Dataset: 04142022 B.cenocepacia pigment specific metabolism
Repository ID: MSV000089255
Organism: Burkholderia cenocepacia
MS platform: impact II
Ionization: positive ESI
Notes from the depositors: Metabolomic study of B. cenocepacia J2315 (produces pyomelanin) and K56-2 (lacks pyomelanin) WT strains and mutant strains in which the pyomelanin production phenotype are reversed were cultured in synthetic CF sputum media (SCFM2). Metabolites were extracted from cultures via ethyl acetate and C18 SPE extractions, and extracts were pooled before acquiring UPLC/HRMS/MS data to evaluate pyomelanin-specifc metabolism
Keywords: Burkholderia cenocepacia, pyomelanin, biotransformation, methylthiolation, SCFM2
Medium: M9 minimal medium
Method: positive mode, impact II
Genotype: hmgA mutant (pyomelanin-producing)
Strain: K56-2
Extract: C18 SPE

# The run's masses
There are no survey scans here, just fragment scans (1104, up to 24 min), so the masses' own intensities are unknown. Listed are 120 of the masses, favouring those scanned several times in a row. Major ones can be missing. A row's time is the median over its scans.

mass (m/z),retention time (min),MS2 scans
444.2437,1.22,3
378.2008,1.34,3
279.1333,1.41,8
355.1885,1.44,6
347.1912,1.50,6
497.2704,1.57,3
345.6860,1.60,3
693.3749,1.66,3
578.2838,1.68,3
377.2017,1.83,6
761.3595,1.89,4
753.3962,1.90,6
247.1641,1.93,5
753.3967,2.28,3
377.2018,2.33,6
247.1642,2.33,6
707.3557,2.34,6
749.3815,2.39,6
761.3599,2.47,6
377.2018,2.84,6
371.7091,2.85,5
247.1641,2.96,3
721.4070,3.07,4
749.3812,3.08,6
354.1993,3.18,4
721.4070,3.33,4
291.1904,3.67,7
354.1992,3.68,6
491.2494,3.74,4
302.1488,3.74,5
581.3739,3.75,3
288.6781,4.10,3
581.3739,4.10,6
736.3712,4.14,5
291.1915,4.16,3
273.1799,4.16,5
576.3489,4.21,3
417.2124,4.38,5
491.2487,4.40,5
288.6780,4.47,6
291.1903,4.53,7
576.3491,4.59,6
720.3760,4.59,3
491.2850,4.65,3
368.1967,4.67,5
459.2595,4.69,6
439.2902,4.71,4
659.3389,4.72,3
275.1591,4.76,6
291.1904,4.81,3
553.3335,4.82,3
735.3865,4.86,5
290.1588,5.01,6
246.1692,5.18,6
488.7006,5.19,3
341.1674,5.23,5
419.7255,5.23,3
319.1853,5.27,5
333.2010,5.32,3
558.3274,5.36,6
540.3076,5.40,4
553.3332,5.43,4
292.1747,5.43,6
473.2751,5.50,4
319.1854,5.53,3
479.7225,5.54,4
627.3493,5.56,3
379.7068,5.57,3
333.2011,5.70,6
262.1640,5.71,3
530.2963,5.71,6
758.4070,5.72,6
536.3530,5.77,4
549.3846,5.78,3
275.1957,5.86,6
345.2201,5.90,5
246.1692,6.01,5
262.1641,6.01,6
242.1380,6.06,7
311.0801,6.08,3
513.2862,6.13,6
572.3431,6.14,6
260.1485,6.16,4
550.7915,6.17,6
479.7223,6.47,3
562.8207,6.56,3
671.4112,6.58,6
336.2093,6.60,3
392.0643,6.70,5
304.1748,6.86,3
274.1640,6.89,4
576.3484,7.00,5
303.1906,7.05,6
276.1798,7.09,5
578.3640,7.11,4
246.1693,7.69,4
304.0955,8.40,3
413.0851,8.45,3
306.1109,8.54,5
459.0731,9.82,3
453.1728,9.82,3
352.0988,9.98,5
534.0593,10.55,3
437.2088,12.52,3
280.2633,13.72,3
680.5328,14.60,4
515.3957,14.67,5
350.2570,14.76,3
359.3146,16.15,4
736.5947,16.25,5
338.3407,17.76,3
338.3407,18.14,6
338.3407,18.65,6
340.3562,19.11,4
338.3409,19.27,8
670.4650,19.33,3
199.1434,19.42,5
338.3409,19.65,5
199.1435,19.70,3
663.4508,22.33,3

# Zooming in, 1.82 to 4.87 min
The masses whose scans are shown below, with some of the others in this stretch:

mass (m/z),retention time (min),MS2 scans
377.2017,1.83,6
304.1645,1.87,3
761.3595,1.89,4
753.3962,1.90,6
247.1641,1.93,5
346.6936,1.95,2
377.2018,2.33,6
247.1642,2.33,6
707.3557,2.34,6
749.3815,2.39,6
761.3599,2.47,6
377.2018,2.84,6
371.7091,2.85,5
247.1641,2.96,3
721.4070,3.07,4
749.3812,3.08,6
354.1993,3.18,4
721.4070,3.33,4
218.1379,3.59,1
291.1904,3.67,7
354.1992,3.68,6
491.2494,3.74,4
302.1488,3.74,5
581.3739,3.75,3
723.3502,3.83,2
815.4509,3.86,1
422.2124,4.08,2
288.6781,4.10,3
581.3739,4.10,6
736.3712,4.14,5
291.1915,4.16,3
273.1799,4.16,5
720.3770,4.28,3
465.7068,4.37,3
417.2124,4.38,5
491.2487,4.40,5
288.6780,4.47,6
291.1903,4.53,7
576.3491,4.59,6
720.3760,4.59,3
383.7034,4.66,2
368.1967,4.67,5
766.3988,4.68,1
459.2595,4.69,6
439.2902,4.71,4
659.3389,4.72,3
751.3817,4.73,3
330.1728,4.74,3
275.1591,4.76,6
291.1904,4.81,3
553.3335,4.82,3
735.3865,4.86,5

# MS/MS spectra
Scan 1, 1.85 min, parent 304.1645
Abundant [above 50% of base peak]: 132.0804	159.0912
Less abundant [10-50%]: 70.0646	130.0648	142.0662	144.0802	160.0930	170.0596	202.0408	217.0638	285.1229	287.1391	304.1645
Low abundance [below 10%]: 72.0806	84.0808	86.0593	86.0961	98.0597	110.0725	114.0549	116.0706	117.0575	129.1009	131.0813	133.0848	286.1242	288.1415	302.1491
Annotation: Tentatively tryptophylvaline, CC(C)C(NC(=O)C(N)Cc1c[nH]c2ccccc12)C(=O)O or a related isomer (C16H21N3O3, [M+H]+). Estimated probability 0.52. Likely class: Carboxylic acids and derivatives.
Candidates for C16H21N3O3 [M+H]+, with the chance of each: tryptophylvaline, CC(C)C(NC(=O)C(N)Cc1c[nH]c2ccccc12)C(=O)O, p=50%; none of these, p=50%
Peak formulas, by exact mass: 304.1645 C16H22N3O3+ precursor; 287.1391 C16H19N2O3+; 170.0596 C11H8NO+; 159.0912 C10H11N2+; 144.0802 C10H10N+; 132.0804 C9H10N+; 131.0813 C5H11N2O2+; 130.0648 C9H8N+; 116.0706 C5H10NO2+; 114.0549 C5H8NO2+; 98.0597 C5H8NO+; 86.0961 C5H12N+; 86.0593 C4H8NO+; 84.0808 C5H10N+; 72.0806 C4H10N+; 70.0646 C4H8N+

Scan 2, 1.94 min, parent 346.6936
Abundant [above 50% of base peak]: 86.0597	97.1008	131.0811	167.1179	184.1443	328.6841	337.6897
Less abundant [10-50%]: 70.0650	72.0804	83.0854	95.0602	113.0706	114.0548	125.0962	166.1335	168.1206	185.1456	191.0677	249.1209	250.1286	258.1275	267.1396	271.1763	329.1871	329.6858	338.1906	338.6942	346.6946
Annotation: Neutral losses: H2O to 328.6841. By mass alone: 131.0811 C5H11N2O2+, 125.0962 C8H13O+, 114.0548 C5H8NO2+, 113.0706 C5H9N2O+, 97.1008 C7H13+, 95.0602 C5H7N2+, 86.0597 C4H8NO+, 83.0854 C6H11+, 72.0804 C4H10N+, 70.0650 C4H8N+. No formula scored well. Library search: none.

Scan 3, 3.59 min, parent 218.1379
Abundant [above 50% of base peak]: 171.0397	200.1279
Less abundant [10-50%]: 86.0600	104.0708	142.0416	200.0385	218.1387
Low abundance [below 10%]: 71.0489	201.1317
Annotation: Tentative composition C10H20NO4+.

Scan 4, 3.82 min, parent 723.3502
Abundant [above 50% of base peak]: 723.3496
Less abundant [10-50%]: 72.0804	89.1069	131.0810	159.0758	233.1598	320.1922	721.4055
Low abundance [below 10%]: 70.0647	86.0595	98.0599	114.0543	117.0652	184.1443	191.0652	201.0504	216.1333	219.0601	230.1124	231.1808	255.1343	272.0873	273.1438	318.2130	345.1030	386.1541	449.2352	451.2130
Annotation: Tentative composition C28H51N8O14+. Estimated probability 0.67.
Peak formulas, by exact mass: 723.3496 C28H51N8O14+ precursor; 320.1922 C12H26N5O5+; 318.2130 C13H28N5O4+; 273.1438 C12H21N2O5+; 233.1598 C9H21N4O3+; 231.1808 C10H23N4O2+; 230.1124 C9H16N3O4+; 219.0601 C7H11N2O6+; 216.1333 C9H18N3O3+; 201.0504 C7H9N2O5+; 191.0652 C6H11N2O5+; 184.1443 C9H18N3O+; 159.0758 C6H11N2O3+; 131.0810 C5H11N2O2+; 117.0652 C4H9N2O2+; 114.0543 C5H8NO2+; 98.0599 C5H8NO+; 89.1069 C4H13N2+; 86.0595 C4H8NO+; 72.0804 C4H10N+; 70.0647 C4H8N+

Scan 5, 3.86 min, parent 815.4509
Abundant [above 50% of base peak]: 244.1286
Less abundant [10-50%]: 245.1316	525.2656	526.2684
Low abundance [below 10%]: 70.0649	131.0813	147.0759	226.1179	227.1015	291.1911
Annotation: By mass alone: 147.0759 C5H11N2O3+, 70.0649 C4H8N+. No formula scored well. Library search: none.

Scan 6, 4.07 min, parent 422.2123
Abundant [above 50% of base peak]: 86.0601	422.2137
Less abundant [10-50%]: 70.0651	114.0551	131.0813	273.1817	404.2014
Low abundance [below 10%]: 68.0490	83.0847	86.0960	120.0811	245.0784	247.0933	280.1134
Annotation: Neutral losses: H2O to 404.2014. Candidate ion formulas, none certain: C17H32N3O9+ 0.57. Top candidate: [M+H]+ of C17H31N3O9. Under C17H32N3O9+: assigned ions: 404.2014 C17H30N3O8+, 280.1134 C9H18N3O7+, 273.1817 C13H25N2O4+, 247.0933 C9H15N2O6+, 131.0813 C5H11N2O2+, 120.0811 C8H10N+, 114.0551 C5H8NO2+, 86.0960 C5H12N+, 86.0601 C4H8NO+, 83.0847 C6H11+, 70.0651 C4H8N+, 68.0490 C4H6N+. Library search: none.

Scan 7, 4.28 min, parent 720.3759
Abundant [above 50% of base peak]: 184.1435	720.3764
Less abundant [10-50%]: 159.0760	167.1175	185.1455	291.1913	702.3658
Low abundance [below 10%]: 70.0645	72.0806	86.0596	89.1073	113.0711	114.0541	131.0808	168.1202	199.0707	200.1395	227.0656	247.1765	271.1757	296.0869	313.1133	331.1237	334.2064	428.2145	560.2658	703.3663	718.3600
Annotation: Tentative composition C30H54N7O13+. Estimated probability 0.63.
Peak formulas, by exact mass: 720.3764 C30H54N7O13+ precursor; 702.3658 C30H52N7O12+; 560.2658 C22H38N7O10+; 428.2145 C18H30N5O7+; 334.2064 C13H28N5O5+; 271.1757 C12H23N4O3+; 247.1765 C10H23N4O3+; 227.0656 C9H11N2O5+; 200.1395 C9H18N3O2+; 199.0707 C8H11N2O4+; 184.1435 C9H18N3O+; 167.1175 C9H15N2O+; 159.0760 C6H11N2O3+; 131.0808 C5H11N2O2+; 114.0541 C5H8NO2+; 113.0711 C5H9N2O+; 89.1073 C4H13N2+; 86.0596 C4H8NO+; 72.0806 C4H10N+

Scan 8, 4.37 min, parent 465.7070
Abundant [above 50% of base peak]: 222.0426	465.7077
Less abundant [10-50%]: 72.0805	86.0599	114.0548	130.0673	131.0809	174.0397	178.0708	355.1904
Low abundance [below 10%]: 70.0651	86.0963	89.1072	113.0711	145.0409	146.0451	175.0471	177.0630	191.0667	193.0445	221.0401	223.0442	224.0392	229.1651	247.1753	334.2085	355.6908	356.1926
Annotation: By mass alone: 131.0809 C5H11N2O2+, 114.0548 C5H8NO2+, 113.0711 C5H9N2O+, 89.1072 C4H13N2+, 86.0599 C4H8NO+, 72.0805 C4H10N+, 70.0651 C4H8N+. No formula scored well. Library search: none.

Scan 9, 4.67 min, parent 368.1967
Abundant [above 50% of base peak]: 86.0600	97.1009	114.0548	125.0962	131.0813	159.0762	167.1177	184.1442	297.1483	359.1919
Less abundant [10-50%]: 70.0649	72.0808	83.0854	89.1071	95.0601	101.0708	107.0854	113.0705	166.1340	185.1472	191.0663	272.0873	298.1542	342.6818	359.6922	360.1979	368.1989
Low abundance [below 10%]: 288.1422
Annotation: By mass alone: 159.0762 C6H11N2O3+, 131.0813 C5H11N2O2+, 125.0962 C8H13O+, 114.0548 C5H8NO2+, 113.0705 C5H9N2O+, 107.0854 C8H11+, 101.0708 C4H9N2O+, 97.1009 C7H13+, 95.0601 C5H7N2+, 89.1071 C4H13N2+, 86.0600 C4H8NO+, 83.0854 C6H11+, 72.0808 C4H10N+, 70.0649 C4H8N+. Candidate ion formulas, none certain: C21H26N3O3+ 0.23. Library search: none.

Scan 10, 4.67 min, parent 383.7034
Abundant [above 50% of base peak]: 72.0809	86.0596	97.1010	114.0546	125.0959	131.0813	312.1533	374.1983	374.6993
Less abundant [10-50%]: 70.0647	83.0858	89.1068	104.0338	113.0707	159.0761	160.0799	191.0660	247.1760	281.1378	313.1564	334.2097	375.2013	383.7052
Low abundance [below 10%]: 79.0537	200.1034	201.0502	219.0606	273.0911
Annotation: By mass alone: 159.0761 C6H11N2O3+, 131.0813 C5H11N2O2+, 125.0959 C8H13O+, 114.0546 C5H8NO2+, 113.0707 C5H9N2O+, 104.0338 C3H6NO3+, 97.1010 C7H13+, 89.1068 C4H13N2+, 86.0596 C4H8NO+, 83.0858 C6H11+, 79.0537 C6H7+, 72.0809 C4H10N+, 70.0647 C4H8N+. No formula scored well. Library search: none.

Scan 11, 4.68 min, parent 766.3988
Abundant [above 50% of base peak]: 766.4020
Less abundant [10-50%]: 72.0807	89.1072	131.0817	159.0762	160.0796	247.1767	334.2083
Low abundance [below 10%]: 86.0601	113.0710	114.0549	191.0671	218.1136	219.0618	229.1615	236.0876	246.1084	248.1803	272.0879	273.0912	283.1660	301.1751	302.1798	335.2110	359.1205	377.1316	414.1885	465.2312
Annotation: Tentative composition C31H57N8O14+. What was isolated is the M+1 isotope of that ion. Estimated probability 0.51.

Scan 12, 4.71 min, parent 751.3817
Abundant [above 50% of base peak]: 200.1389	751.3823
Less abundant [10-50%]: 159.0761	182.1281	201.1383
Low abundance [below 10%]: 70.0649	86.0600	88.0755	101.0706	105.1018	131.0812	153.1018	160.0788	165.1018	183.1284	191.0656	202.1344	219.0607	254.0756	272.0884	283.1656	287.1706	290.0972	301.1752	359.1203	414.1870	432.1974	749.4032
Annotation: By mass alone: 159.0761 C6H11N2O3+, 131.0812 C5H11N2O2+, 105.1018 C4H13N2O+, 88.0755 C4H10NO+, 70.0649 C4H8N+. No formula scored well. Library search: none.

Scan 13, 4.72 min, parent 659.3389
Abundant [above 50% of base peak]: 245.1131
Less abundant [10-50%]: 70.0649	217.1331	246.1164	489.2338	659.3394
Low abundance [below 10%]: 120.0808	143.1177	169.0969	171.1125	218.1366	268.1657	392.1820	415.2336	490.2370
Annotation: [M+H]+ of C32H46N6O9; probably CC(NC(=O)C(N)C(C)C)C(=O)N1CCCC1C(=O)NC(Cc1ccccc1)C(=O)N1CCCC1C(=O)NC(CCC(=O)O)C(=O)O or a near isomer. Estimated probability 0.79. Likely class: Carboxylic acids and derivatives.
Peak formulas, by exact mass: 659.3394 C32H47N6O9+ precursor; 489.2338 C24H33N4O7+; 268.1657 C13H22N3O3+; 217.1331 C13H17N2O+; 171.1125 C8H15N2O2+; 169.0969 C8H13N2O2+; 120.0808 C8H10N+; 70.0649 C4H8N+

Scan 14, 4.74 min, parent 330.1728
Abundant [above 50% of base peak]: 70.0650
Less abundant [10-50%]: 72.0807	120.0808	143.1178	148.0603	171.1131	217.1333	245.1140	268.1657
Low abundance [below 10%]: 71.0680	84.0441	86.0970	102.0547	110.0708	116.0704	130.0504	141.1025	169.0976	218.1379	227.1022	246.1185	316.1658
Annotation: By mass alone: 143.1178 C7H15N2O+, 130.0504 C5H8NO3+, 120.0808 C8H10N+, 102.0547 C4H8NO2+, 84.0441 C4H6NO+, 72.0807 C4H10N+, 70.0650 C4H8N+. No formula scored well. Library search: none.

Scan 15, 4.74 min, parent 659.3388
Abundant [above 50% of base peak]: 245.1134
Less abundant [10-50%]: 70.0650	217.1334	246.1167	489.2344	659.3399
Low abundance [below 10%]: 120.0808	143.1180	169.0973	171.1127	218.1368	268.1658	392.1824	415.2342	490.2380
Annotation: [M+H]+ of C32H46N6O9; probably CC(NC(=O)C(N)C(C)C)C(=O)N1CCCC1C(=O)NC(Cc1ccccc1)C(=O)N1CCCC1C(=O)NC(CCC(=O)O)C(=O)O or a near isomer. Estimated probability 0.79.
Peak formulas, by exact mass: 659.3399 C32H47N6O9+ precursor; 489.2344 C24H33N4O7+; 268.1658 C13H22N3O3+; 217.1334 C13H17N2O+; 171.1127 C8H15N2O2+; 169.0973 C8H13N2O2+; 70.0650 C4H8N+

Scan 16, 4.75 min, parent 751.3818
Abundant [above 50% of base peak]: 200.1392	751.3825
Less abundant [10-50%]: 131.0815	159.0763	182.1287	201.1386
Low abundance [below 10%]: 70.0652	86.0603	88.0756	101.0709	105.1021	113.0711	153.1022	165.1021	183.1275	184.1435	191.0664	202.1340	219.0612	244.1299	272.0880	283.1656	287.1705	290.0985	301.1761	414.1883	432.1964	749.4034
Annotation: By mass alone: 165.1021 C9H13N2O+, 159.0763 C6H11N2O3+, 153.1022 C8H13N2O+, 131.0815 C5H11N2O2+, 105.1021 C4H13N2O+, 88.0756 C4H10NO+, 86.0603 C4H8NO+, 70.0652 C4H8N+. No formula scored well. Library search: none.

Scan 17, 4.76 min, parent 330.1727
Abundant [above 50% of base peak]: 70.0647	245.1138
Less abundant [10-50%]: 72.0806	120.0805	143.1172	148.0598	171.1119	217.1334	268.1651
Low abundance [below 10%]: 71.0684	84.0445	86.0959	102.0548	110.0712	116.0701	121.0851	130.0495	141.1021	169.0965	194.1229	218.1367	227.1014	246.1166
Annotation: By mass alone: 141.1021 C7H13N2O+, 130.0495 C5H8NO3+, 120.0805 C8H10N+, 116.0701 C5H10NO2+, 102.0548 C4H8NO2+, 86.0959 C5H12N+, 84.0445 C4H6NO+, 72.0806 C4H10N+, 70.0647 C4H8N+. No formula scored well. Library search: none.

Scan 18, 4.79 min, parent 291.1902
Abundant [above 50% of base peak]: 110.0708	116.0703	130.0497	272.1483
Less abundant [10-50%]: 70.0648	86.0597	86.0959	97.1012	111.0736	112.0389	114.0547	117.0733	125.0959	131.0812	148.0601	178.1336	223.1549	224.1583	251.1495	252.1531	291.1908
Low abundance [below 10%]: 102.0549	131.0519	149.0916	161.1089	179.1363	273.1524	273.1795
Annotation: By mass alone: 149.0916 C5H13N2O3+, 131.0812 C5H11N2O2+, 130.0497 C5H8NO3+, 116.0703 C5H10NO2+, 114.0547 C5H8NO2+, 110.0708 C5H8N3+, 102.0549 C4H8NO2+, 97.1012 C7H13+, 86.0959 C5H12N+, 86.0597 C4H8NO+, 70.0648 C4H8N+. No formula scored well. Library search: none.

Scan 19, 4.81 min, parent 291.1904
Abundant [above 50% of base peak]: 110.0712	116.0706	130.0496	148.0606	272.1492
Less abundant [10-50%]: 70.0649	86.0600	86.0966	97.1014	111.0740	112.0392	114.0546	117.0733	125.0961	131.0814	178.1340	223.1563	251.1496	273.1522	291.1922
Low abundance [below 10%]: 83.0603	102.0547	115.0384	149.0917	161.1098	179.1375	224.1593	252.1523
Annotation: By mass alone: 149.0917 C5H13N2O3+, 131.0814 C5H11N2O2+, 130.0496 C5H8NO3+, 125.0961 C8H13O+, 116.0706 C5H10NO2+, 115.0384 C5H7O3+, 114.0546 C5H8NO2+, 102.0547 C4H8NO2+, 97.1014 C7H13+, 86.0966 C5H12N+, 86.0600 C4H8NO+, 83.0603 C4H7N2+, 70.0649 C4H8N+. No formula scored well. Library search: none.

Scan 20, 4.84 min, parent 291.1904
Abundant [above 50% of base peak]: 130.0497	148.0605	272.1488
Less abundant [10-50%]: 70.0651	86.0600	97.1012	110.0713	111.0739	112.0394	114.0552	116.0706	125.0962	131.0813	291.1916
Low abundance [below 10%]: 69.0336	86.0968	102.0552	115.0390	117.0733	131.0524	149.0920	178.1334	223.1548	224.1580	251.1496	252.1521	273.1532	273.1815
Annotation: By mass alone: 149.0920 C5H13N2O3+, 131.0813 C5H11N2O2+, 130.0497 C5H8NO3+, 125.0962 C8H13O+, 116.0706 C5H10NO2+, 115.0390 C5H7O3+, 114.0552 C5H8NO2+, 102.0552 C4H8NO2+, 97.1012 C7H13+, 86.0968 C5H12N+, 86.0600 C4H8NO+, 70.0651 C4H8N+, 69.0336 C4H5O+. No formula scored well. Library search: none.

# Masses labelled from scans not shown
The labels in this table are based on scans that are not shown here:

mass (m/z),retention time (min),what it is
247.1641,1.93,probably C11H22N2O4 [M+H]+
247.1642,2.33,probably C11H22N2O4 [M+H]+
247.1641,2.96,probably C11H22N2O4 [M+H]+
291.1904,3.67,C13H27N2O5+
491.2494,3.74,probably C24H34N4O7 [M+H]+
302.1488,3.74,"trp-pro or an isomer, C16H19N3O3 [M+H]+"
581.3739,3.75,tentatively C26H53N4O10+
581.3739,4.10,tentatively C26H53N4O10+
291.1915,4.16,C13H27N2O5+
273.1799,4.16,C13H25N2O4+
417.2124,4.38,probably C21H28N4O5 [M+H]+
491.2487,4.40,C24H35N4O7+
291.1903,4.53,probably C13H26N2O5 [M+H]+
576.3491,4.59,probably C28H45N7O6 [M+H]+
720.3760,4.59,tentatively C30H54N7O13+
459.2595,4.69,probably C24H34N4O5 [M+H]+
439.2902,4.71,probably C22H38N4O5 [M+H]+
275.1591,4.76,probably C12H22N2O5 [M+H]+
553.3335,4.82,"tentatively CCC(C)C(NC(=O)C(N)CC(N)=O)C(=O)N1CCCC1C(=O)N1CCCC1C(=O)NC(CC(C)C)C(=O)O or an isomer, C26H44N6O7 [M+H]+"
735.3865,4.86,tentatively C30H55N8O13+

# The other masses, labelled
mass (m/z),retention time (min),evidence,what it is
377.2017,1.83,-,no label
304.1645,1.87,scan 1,"tentatively tryptophylvaline or an isomer, C16H21N3O3 [M+H]+"
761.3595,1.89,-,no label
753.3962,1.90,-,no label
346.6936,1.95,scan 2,no label
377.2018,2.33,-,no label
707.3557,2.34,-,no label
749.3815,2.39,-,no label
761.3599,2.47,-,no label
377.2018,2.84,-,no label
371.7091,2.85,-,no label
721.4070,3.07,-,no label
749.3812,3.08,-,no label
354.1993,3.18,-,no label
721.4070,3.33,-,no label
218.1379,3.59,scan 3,tentatively C10H20NO4+
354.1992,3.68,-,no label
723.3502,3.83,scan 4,tentatively C28H51N8O14+
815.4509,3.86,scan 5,no label
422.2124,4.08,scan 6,no label
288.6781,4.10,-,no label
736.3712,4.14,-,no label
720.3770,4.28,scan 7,tentatively C30H54N7O13+
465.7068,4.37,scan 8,no label
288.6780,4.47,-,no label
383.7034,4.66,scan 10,no label
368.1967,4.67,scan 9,no label
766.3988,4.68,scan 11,perhaps an isotope peak of C31H57N8O14+
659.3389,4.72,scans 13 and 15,"likely CC(NC(=O)C(N)C(C)C)C(=O)N1CCCC1C(=O)NC(Cc1ccccc1)C(=O)N1CCCC1C(=O)NC(CCC(=O)O)C(=O)O or an isomer, C32H46N6O9 [M+H]+"
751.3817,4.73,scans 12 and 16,no label
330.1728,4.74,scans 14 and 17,no label
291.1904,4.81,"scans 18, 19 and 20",no label